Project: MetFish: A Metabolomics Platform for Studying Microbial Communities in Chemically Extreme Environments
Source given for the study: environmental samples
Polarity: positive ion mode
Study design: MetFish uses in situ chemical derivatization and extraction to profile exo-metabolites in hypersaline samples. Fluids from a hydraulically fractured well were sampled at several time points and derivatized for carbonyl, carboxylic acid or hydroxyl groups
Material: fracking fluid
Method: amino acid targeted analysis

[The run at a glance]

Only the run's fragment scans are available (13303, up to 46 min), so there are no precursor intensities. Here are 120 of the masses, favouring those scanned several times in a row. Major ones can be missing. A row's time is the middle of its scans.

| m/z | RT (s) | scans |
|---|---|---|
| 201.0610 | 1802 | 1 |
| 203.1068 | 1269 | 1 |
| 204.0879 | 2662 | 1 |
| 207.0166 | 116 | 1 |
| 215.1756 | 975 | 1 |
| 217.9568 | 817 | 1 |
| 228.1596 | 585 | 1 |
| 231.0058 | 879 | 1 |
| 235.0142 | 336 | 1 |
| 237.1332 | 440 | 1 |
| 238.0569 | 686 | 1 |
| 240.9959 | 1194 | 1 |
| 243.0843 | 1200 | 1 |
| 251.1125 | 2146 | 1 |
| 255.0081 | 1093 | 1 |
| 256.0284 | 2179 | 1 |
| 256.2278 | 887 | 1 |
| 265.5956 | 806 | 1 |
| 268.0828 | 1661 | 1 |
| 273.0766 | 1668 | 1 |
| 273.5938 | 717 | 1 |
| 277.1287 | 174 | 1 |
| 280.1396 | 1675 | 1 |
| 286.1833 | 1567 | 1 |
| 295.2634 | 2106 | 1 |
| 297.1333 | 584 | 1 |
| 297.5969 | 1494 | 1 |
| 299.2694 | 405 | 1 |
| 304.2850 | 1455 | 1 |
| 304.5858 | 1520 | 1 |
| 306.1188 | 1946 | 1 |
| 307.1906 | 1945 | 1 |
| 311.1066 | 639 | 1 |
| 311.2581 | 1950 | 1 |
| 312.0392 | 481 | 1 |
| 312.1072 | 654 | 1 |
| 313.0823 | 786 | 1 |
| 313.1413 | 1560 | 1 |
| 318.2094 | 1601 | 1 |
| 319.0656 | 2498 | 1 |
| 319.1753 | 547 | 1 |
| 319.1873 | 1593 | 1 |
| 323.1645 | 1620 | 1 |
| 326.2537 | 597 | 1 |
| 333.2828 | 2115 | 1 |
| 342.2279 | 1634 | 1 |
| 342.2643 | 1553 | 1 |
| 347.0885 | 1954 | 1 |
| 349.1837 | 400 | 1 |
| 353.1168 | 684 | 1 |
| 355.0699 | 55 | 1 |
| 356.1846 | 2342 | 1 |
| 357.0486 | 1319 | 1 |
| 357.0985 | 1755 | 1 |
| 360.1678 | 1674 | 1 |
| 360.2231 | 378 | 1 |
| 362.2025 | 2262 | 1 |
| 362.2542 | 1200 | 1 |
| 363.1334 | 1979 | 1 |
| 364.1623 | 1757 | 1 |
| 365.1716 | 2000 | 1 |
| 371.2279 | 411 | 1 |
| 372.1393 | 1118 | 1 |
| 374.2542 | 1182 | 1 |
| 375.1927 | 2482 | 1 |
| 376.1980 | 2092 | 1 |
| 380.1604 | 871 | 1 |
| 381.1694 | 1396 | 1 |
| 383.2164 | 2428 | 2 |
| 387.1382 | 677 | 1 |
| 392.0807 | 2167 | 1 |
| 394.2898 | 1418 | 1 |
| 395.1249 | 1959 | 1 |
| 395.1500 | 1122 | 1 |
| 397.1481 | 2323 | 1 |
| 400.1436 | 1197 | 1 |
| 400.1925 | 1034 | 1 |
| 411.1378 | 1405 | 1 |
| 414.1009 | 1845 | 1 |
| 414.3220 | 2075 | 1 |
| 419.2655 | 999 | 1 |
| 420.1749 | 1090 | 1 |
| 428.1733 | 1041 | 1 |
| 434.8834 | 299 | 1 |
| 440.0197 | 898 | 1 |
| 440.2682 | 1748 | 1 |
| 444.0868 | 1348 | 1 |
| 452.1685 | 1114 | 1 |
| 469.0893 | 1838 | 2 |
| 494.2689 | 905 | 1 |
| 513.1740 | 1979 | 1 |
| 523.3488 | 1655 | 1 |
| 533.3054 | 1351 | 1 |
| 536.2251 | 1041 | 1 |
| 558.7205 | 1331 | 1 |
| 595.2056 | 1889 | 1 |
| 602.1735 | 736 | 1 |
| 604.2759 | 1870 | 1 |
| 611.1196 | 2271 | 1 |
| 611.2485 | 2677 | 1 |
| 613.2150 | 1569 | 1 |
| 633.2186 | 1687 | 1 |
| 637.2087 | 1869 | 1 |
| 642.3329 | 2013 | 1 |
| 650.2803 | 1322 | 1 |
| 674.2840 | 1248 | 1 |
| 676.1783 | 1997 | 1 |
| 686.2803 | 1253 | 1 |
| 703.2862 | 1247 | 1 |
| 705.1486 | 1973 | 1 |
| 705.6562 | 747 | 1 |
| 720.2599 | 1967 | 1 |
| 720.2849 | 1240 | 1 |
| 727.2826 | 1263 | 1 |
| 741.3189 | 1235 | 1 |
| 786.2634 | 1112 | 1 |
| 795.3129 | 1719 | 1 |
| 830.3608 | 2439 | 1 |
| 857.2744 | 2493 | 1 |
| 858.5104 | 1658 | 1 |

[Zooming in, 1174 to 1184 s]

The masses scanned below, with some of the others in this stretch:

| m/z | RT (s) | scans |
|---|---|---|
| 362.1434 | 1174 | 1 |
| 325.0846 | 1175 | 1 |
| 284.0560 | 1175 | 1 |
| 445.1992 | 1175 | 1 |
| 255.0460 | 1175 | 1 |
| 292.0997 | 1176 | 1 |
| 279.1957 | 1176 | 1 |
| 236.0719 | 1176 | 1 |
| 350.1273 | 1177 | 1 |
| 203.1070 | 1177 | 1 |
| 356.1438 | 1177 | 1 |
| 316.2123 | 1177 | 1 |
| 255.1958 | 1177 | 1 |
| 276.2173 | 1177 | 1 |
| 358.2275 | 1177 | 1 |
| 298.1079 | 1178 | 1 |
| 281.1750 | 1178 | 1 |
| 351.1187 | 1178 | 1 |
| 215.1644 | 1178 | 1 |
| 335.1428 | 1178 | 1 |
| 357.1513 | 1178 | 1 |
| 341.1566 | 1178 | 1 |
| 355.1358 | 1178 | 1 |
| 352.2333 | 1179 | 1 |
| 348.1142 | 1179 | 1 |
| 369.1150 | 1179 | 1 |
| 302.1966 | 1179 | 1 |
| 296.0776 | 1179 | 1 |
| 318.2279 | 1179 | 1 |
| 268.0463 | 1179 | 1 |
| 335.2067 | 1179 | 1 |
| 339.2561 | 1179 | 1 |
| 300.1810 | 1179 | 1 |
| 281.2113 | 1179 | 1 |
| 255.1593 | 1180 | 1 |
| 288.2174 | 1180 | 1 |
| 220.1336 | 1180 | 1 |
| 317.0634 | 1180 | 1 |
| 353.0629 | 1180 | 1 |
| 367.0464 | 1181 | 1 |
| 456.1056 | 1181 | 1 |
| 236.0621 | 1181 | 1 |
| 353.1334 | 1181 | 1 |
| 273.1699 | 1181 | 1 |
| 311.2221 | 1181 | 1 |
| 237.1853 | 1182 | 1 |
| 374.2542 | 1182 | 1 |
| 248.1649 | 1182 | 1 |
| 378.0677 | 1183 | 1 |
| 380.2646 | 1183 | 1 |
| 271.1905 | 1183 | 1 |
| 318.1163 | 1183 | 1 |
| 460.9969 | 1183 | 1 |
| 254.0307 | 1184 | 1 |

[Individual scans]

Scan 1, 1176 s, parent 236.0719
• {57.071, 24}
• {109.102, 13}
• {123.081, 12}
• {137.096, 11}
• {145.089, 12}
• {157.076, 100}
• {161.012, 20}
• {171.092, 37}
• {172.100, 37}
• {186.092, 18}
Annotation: Low-mass fragments fit 157.076 C10H9N2+, 57.071 C4H9+. No confident formula. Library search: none.

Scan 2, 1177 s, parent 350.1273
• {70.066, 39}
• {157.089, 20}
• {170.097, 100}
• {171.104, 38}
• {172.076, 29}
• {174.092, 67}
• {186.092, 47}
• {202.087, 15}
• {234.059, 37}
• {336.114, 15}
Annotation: Low-mass fragments fit 70.066 C4H8N+. Often a marker: 70.066 (proline immonium); isomers are possible. No confident formula. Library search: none.

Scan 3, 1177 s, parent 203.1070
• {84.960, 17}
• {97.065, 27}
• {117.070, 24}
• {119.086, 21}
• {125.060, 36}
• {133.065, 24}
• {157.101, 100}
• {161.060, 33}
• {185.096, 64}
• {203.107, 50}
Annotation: Composition C13H15O2+; not identified further. (p = 0.99).
Fragment ions: m/z 203.107 C13H15O2+ precursor | m/z 185.096 C13H13O+ (loss of H2O) | m/z 161.060 C10H9O2+ (loss of C3H6) | m/z 157.101 C12H13+ (loss of CH2O2) | m/z 133.065 C9H9O+ (loss of C4H6O) | m/z 125.060 C7H9O2+ (loss of C6H6) | m/z 119.086 C9H11+ (loss of C4H4O2) | m/z 117.070 C9H9+ (loss of C4H6O2) | m/z 97.065 C6H9O+ (loss of C7H6O)

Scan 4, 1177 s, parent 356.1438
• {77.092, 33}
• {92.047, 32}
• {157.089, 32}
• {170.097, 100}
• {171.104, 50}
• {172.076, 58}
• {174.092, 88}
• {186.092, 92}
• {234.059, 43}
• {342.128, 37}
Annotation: Probably not a sample metabolite as such: calcium adduct ion, CaC15H28N2O3S+. (p = 0.51)

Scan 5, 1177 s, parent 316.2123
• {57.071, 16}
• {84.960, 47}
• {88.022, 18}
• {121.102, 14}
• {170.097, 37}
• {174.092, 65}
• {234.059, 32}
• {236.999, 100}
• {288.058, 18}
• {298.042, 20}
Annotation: Best ion formula, uncertain: C16H30NO5+. Some main peaks are unassigned, so the spectrum may be mixed.

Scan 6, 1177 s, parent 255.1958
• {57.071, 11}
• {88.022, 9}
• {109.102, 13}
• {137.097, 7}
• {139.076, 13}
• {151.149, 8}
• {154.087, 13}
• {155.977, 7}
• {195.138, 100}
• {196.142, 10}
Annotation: Ion C15H27O3+, likely [M+H]+ of C15H26O3; structure open. (p = 0.91).
Fragment ions: m/z 195.138 C12H19O2+ (loss of C3H8O) | m/z 151.149 C11H19+ (loss of C4H8O3) | m/z 139.076 C8H11O2+ (loss of C7H16O) | m/z 137.097 C9H13O+ (loss of C6H14O2) | m/z 109.102 C8H13+ (loss of C7H14O3) | m/z 57.071 C4H9+ (loss of C11H18O3)

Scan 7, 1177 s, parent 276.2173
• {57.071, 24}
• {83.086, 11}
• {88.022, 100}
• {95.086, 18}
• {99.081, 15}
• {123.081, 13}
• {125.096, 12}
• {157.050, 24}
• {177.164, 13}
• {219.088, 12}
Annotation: Best ion formula, uncertain: C14H30NO4+. Some main peaks are unassigned, so the spectrum may be mixed.

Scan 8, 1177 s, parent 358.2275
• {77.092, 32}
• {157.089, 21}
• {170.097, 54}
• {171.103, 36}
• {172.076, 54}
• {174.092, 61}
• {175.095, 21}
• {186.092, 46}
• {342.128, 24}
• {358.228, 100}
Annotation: No confident formula. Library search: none.

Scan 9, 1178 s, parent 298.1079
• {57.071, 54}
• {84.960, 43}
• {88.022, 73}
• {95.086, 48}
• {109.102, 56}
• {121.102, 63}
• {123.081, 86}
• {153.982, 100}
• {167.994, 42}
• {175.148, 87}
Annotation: Low-mass fragments fit 123.081 C8H11O+, 95.086 C7H11+, 57.071 C4H9+. No confident formula. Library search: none.

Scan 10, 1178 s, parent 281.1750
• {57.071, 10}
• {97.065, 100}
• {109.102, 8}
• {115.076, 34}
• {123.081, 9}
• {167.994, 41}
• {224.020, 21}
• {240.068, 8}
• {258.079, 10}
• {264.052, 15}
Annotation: Composition C16H25O4+; not identified further. (p = 0.98).
Possible structures for C16H24O4 [M+H]+ (probability): CC1CC2OC2CC1COC(=O)C1CC2OC2CC1C 0.09 | CC1CC(C(=O)OCC2CCC3OC3(C)C2)CC2OC12 0.09 | CC12CC(COC(=O)C3(C)CCCC4OC43)CCC1O2 0.08 | CC1C(C(=O)OCC2CCC3OC3(C)C2)CCC2OC21 0.07 | CC1(C(=O)OCC2CCC3(C)OC3C2)CCC2OC2C1 0.07 | not listed 0.60
Fragment ions: m/z 123.081 C8H11O+ (loss of C8H14O3) | m/z 115.076 C6H11O2+ (loss of C10H14O2) | m/z 109.102 C8H13+ (loss of C8H12O4) | m/z 97.065 C6H9O+ (loss of C10H16O3) | m/z 57.071 C4H9+

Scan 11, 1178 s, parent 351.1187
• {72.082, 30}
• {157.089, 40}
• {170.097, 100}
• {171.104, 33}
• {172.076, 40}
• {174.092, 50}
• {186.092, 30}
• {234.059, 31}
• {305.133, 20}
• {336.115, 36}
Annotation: Low-mass fragments fit 72.082 C4H10N+. No confident formula. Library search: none.

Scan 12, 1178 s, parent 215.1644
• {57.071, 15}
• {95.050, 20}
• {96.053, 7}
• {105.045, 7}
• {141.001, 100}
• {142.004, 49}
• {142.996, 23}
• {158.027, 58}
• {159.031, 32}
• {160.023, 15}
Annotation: Best ion formula, uncertain: C12H23O3+. The call may need more than this one scan. Some main peaks are unassigned, so the spectrum may be mixed.

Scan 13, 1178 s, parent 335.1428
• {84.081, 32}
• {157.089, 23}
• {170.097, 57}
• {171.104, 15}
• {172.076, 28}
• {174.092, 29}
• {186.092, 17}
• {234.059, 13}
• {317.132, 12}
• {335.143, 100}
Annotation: [M+H]+ of C17H22N2O3S; a weak lead is 1-[5-(dimethylamino)naphthalen-1-yl]sulfonylpiperidin-3-ol, CN(C)c1cccc2c(S(=O)(=O)N3CCCC(O)C3)cccc12 or something close to it. (p = 0.52). Likely class: Naphthalenes.
Possible structures for C17H22N2O3S [M+H]+ (probability): 1-[5-(dimethylamino)naphthalen-1-yl]sulfonylpiperidin-3-ol, CN(C)c1cccc2c(S(=O)(=O)N3CCCC(O)C3)cccc12 0.41 | 1-[5-(dimethylamino)naphthalen-1-yl]sulfonylpiperidin-4-ol, CN(C)c1cccc2c(S(=O)(=O)N3CCC(O)CC3)cccc12 0.17 | CN(C)c1cccc2c(S(=O)(=O)N3CCCC3CO)cccc12 0.04 | not listed 0.38
Fragment ions: m/z 335.143 C17H23N2O3S+ precursor | m/z 317.132 C17H21N2O2S+ (loss of H2O) | m/z 234.059 C12H12NO2S+ (loss of C5H11NO) | m/z 186.092 C12H12NO+ (loss of C5H11NO2S) | m/z 172.076 C11H10NO+ (loss of C6H13NO2S) | m/z 157.089 C11H11N+• | m/z 84.081 C5H10N+

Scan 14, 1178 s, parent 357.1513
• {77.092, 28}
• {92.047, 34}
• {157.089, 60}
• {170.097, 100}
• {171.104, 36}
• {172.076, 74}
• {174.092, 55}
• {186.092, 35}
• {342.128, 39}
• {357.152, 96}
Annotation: No confident formula. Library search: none.

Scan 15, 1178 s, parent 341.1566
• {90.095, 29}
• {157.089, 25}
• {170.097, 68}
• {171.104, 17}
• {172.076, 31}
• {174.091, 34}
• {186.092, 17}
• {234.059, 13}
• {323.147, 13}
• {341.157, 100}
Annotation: Mass differences fit H2O to 323.147. No confident formula. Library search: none.

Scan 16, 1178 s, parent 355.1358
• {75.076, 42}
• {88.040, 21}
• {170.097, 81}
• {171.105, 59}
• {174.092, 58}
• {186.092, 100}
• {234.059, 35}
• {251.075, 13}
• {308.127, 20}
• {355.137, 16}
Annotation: Low-mass fragments fit 88.040 C3H6NO2+. No confident formula. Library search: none.

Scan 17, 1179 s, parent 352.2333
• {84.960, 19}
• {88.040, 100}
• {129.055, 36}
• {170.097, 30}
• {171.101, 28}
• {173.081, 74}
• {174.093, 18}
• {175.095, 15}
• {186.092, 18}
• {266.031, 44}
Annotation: Composition C16H34NO7+; not identified further. This scan alone may not settle the call. (p = 0.91).
Fragment ions: m/z 186.092 C12H12NO+ | m/z 173.081 C8H13O4+ | m/z 129.055 C6H9O3+

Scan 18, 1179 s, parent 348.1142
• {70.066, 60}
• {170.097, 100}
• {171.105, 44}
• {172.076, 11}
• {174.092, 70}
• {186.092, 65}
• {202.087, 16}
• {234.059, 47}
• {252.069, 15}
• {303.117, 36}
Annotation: Low-mass fragments fit 70.066 C4H8N+. Often a marker: 70.066 (proline immonium); isomers are possible. No confident formula. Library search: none.

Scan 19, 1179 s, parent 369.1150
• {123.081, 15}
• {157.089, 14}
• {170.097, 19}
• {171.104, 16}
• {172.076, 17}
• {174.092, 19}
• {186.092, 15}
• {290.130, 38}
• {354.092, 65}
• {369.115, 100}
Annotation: Low-mass fragments fit 123.081 C8H11O+. Tentative formulas, best first: C16H22ClN4O2S+, score 0.16. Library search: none.

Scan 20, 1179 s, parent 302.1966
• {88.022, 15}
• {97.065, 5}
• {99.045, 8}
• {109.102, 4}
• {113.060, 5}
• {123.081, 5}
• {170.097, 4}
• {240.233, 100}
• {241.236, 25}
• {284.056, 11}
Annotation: Ion C15H28NO5+, likely [M+NH4]+ of C15H24O5; structure open. Some main peaks are unassigned, so the spectrum may be mixed.

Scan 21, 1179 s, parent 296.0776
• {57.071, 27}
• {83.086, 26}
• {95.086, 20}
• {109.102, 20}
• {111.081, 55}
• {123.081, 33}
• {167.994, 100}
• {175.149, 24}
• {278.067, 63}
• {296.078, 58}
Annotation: Ion C14H18NO2S2+, likely [M+H]+ of C14H17NO2S2; structure open. (p = 0.84). Likely class: Benzothiazoles.
Possible structures for C14H17NO2S2 [M+H]+ (probability): O=C(O)CCCCCCSc1nc2ccccc2s1 (in silico) 0.13 | 7-(1,3-benzothiazol-2-ylsulfanyl)-1-hydroxyheptan-2-one, O=C(CO)CCCCCSc1nc2ccccc2s1 0.05 | not listed 0.82
Fragment ions: m/z 296.078 C14H18NO2S2+ precursor | m/z 278.067 C14H16NOS2+ (loss of H2O) | m/z 167.994 C7H6NS2+ (loss of C7H12O2) | m/z 123.081 C8H11O+ (loss of C6H7NOS2) | m/z 111.081 C7H11O+ (loss of C7H7NOS2) | m/z 109.102 C8H13+ (loss of C6H5NO2S2) | m/z 95.086 C7H11+ | m/z 83.086 C6H11+ | m/z 57.071 C4H9+

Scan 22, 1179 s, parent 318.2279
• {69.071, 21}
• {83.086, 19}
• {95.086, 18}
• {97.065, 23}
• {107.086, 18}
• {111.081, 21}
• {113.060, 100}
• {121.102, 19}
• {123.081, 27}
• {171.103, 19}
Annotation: Best ion formula, uncertain: C16H32NO5+. (p = 0.55).
Fragment ions: m/z 123.081 C8H11O+ | m/z 121.102 C9H13+ | m/z 113.060 C6H9O2+ | m/z 111.081 C7H11O+ | m/z 107.086 C8H11+ | m/z 97.065 C6H9O+ | m/z 95.086 C7H11+ | m/z 83.086 C6H11+ | m/z 69.071 C5H9+

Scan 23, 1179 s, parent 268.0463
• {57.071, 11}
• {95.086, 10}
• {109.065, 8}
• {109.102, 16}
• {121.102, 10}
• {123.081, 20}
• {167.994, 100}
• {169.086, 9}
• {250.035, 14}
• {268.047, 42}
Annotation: Best ion formula, uncertain: C12H14NO2S2+. (p = 0.57).
Fragment ions: m/z 268.047 C12H14NO2S2+ precursor | m/z 167.994 C7H6NS2+ (loss of C5H8O2) | m/z 123.081 C8H11O+ (loss of C4H3NOS2) | m/z 121.102 C9H13+ (loss of C3HNO2S2) | m/z 109.065 C7H9O+ (loss of C5H5NOS2) | m/z 95.086 C7H11+ (loss of C5H3NO2S2) | m/z 57.071 C4H9+

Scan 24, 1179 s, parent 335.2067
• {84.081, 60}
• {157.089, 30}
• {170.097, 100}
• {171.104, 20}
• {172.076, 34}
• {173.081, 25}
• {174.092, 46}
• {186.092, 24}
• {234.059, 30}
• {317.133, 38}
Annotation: Low-mass fragments fit 84.081 C5H10N+. Often a marker: 84.081 (lysine or pipecolate immonium); isomers are possible. No confident formula. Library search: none.

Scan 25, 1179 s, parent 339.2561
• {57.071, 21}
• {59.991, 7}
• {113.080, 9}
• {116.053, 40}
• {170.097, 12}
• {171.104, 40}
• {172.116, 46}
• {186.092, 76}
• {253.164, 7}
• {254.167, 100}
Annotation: Low-mass fragments fit 57.071 C4H9+. No confident formula. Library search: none.

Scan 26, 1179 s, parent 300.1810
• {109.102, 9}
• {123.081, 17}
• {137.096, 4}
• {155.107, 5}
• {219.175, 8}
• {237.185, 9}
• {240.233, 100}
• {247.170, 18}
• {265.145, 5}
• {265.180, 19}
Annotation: Best ion formula, uncertain: C15H26NO5+. Some main peaks are unassigned, so the spectrum may be mixed.

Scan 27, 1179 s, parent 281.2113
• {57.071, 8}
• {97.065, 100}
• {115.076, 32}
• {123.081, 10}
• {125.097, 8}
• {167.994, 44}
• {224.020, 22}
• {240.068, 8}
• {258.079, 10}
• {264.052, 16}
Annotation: Composition C17H29O3+; not identified further. (p = 0.96).
Fragment ions: m/z 125.097 C8H13O+ (loss of C9H16O2) | m/z 123.081 C8H11O+ (loss of C9H18O2) | m/z 115.076 C6H11O2+ (loss of C11H18O) | m/z 97.065 C6H9O+ (loss of C11H20O2) | m/z 57.071 C4H9+

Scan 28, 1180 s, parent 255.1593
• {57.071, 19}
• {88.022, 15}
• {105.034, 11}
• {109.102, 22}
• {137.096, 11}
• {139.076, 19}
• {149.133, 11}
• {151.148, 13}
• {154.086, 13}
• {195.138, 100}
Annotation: Ion C14H23O4+, likely [M+H]+ of C14H22O4; structure open. (p = 0.88).
Fragment ions: m/z 195.138 C12H19O2+ (loss of C2H4O2) | m/z 151.148 C11H19+ (loss of C3H4O4) | m/z 149.133 C11H17+ (loss of C3H6O4) | m/z 139.076 C8H11O2+ (loss of C6H12O2) | m/z 137.096 C9H13O+ (loss of C5H10O3) | m/z 109.102 C8H13+ (loss of C6H10O4) | m/z 105.034 C7H5O+ | m/z 57.071 C4H9+ (loss of C10H14O4)

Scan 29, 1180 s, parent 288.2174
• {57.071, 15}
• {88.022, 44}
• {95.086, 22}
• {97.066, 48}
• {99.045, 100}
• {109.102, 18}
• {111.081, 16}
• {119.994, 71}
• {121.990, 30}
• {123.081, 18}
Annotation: Ion C15H30NO4+, likely [M+NH4]+ of C15H26O4; structure open. (p = 0.90).
Fragment ions: m/z 123.081 C8H11O+ | m/z 111.081 C7H11O+ (loss of C8H19NO3) | m/z 109.102 C8H13+ (loss of C7H17NO4) | m/z 99.045 C5H7O2+ (loss of C10H23NO2) | m/z 97.066 C6H9O+ (loss of C9H21NO3) | m/z 95.086 C7H11+ (loss of C8H19NO4) | m/z 57.071 C4H9+

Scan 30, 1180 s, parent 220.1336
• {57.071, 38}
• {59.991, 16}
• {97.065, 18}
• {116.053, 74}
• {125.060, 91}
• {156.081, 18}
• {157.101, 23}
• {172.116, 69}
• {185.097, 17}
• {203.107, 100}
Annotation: Composition C13H18NO2+; not identified further. (p = 0.97).
Fragment ions: m/z 203.107 C13H15O2+ (loss of NH3) | m/z 185.097 C13H13O+ (loss of H2O + NH3) | m/z 157.101 C12H13+ (loss of CH5NO2) | m/z 156.081 C11H10N+ | m/z 125.060 C7H9O2+ (loss of C6H9N) | m/z 97.065 C6H9O+ (loss of C7H9NO) | m/z 57.071 C4H9+ (loss of C9H9NO2)

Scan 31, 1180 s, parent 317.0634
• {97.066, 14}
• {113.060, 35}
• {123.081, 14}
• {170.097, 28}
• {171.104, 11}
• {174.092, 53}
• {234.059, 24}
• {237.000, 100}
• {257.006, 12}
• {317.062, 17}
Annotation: Low-mass fragments fit 123.081 C8H11O+, 113.060 C6H9O2+, 97.066 C6H9O+. No confident formula. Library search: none.

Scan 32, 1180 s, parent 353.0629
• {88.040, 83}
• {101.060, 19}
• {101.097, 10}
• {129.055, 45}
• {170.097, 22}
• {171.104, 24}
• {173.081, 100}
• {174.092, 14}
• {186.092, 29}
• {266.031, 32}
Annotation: Tentative formulas, best first: C15H17N2O4S2+, score 0.66; C14H13N2O9+, score 0.20. Top candidate: [M+H]+ of C15H16N2O4S2. If C15H17N2O4S2+: assigned product ions: 266.031 C12H12NO2S2+, 186.092 C12H12NO+, 173.081 C8H13O4+, 129.055 C6H9O3+, 101.060 C5H9O2+, 88.040 C3H6NO2+. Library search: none.

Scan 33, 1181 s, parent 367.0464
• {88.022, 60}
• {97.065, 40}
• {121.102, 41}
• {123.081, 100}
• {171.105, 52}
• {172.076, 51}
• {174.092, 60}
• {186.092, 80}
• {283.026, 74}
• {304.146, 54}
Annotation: Low-mass fragments fit 123.081 C8H11O+, 121.102 C9H13+, 97.065 C6H9O+. Tentative formulas, best first: C12H17ClN2O7P+, score 0.15. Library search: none.

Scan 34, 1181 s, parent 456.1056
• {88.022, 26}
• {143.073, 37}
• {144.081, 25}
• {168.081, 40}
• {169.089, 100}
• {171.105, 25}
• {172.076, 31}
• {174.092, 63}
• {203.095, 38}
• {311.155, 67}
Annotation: Low-mass fragments fit 144.081 C10H10N+. No confident formula. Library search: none.

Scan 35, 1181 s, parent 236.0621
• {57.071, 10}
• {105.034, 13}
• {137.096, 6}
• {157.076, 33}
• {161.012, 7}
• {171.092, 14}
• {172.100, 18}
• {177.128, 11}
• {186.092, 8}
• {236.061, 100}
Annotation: Low-mass fragments fit 157.076 C10H9N2+. No confident formula. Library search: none.

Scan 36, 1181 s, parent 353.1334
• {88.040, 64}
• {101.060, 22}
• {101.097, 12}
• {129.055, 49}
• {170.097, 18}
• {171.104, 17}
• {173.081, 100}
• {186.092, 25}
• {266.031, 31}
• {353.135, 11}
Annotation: Low-mass fragments fit 101.097 C6H13O+, 101.060 C5H9O2+, 88.040 C3H6NO2+. No confident formula. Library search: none.

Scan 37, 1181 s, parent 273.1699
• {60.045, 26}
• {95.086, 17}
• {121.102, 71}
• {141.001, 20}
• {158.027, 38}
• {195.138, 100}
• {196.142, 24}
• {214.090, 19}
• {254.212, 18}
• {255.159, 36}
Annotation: Composition C14H25O5+; not identified further. (p = 0.97).
Fragment ions: m/z 255.159 C14H23O4+ (loss of H2O) | m/z 195.138 C12H19O2+ (loss of C2H6O3) | m/z 121.102 C9H13+ (loss of C5H12O5) | m/z 95.086 C7H11+ (loss of C7H14O5)

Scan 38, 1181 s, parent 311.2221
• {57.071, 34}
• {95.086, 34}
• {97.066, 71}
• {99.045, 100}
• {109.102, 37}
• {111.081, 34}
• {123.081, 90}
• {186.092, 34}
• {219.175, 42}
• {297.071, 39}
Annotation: Ion C18H31O4+, likely [M+H]+ of C18H30O4; structure open. (p = 0.83).
Possible structures for C18H30O4 [M+H]+ (probability): Sterebin A, CC(=O)C=CC1C(C)(O)C(O)C(O)C2C(C)(C)CCCC21C 0.15 | not listed 0.85
Fragment ions: m/z 219.175 C15H23O+ (loss of C3H8O3) | m/z 123.081 C8H11O+ (loss of C10H20O3) | m/z 111.081 C7H11O+ | m/z 109.102 C8H13+ | m/z 99.045 C5H7O2+ | m/z 97.066 C6H9O+ | m/z 95.086 C7H11+ | m/z 57.071 C4H9+

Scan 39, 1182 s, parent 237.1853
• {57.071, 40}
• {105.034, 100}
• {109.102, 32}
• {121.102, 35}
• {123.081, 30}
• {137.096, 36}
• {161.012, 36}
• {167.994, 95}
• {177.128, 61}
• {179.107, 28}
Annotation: Composition C15H25O2+; not identified further. (p = 0.99).
Fragment ions: m/z 179.107 C11H15O2+ (loss of C4H10) | m/z 177.128 C12H17O+ (loss of C3H8O) | m/z 137.096 C9H13O+ (loss of C6H12O) | m/z 123.081 C8H11O+ (loss of C7H14O) | m/z 121.102 C9H13+ (loss of C6H12O2) | m/z 109.102 C8H13+ (loss of C7H12O2) | m/z 105.034 C7H5O+ | m/z 57.071 C4H9+ (loss of C11H16O2)

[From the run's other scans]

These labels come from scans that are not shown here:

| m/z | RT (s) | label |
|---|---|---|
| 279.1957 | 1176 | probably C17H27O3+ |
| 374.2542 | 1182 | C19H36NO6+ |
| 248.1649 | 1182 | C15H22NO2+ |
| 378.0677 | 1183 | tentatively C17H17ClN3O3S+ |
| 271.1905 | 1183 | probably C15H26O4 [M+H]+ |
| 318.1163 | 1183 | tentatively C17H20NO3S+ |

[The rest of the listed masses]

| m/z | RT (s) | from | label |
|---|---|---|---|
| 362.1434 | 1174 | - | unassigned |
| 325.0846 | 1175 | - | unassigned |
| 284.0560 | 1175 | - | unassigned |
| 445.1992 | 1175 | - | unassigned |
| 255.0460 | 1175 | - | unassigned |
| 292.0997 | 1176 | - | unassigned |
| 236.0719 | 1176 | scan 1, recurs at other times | unassigned (perhaps background, or a peak's tail) |
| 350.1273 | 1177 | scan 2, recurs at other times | unassigned (perhaps background, or a peak's tail) |
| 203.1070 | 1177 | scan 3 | C13H15O2+ |
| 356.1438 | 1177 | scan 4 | probably a calcium adduct ion |
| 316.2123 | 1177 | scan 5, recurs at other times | tentatively C16H30NO5+ (the spectrum may be mixed) (perhaps background, or a peak's tail) |
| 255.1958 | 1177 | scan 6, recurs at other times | probably C15H26O3 [M+H]+ (perhaps background, or a peak's tail) |
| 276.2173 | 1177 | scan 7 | tentatively C14H30NO4+ (the spectrum may be mixed) |
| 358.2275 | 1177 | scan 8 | unassigned |
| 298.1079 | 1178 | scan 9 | unassigned |
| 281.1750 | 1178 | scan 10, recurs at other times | C16H25O4+ (perhaps background, or a peak's tail) |
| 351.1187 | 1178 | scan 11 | unassigned |
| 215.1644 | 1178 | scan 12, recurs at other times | tentatively C12H23O3+ (the spectrum may be mixed) (perhaps background, or a peak's tail) |
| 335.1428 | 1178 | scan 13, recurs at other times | tentatively 1-[5-(dimethylamino)naphthalen-1-yl]sulfonylpiperidin-3-ol or an isomer, C17H22N2O3S [M+H]+ (perhaps background, or a peak's tail) |
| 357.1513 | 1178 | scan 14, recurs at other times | unassigned (perhaps background, or a peak's tail) |
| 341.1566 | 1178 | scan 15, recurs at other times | unassigned (perhaps background, or a peak's tail) |
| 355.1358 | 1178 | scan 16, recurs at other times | unassigned (perhaps background, or a peak's tail) |
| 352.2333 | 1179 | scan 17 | probably C16H34NO7+ |
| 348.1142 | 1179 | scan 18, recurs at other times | unassigned (perhaps background, or a peak's tail) |
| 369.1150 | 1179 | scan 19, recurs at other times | unassigned (perhaps background, or a peak's tail) |
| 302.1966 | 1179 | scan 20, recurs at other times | probably C15H24O5 [M+NH4]+ (the spectrum may be mixed) (perhaps background, or a peak's tail) |
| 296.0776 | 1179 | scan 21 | probably C14H17NO2S2 [M+H]+ |
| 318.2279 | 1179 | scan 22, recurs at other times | tentatively C16H32NO5+ (perhaps background, or a peak's tail) |
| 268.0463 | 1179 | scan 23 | tentatively C12H14NO2S2+ |
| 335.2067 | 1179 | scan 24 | unassigned |
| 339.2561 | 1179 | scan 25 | unassigned |
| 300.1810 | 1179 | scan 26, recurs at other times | tentatively C15H26NO5+ (the spectrum may be mixed) (perhaps background, or a peak's tail) |
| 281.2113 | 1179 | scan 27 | C17H29O3+ |
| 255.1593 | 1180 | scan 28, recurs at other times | probably C14H22O4 [M+H]+ (perhaps background, or a peak's tail) |
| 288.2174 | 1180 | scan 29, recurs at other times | probably C15H26O4 [M+NH4]+ (perhaps background, or a peak's tail) |
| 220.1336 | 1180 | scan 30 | C13H18NO2+ |
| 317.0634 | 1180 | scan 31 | unassigned |
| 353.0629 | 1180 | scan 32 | unassigned |
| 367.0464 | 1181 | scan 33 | unassigned |
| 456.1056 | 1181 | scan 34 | unassigned |
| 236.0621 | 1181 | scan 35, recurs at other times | unassigned (perhaps background, or a peak's tail) |
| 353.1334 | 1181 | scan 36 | unassigned |
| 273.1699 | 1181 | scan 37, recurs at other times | C14H25O5+ (perhaps background, or a peak's tail) |
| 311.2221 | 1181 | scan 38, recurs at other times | probably C18H30O4 [M+H]+ (perhaps background, or a peak's tail) |
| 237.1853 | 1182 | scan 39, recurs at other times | C15H25O2+ (perhaps background, or a peak's tail) |
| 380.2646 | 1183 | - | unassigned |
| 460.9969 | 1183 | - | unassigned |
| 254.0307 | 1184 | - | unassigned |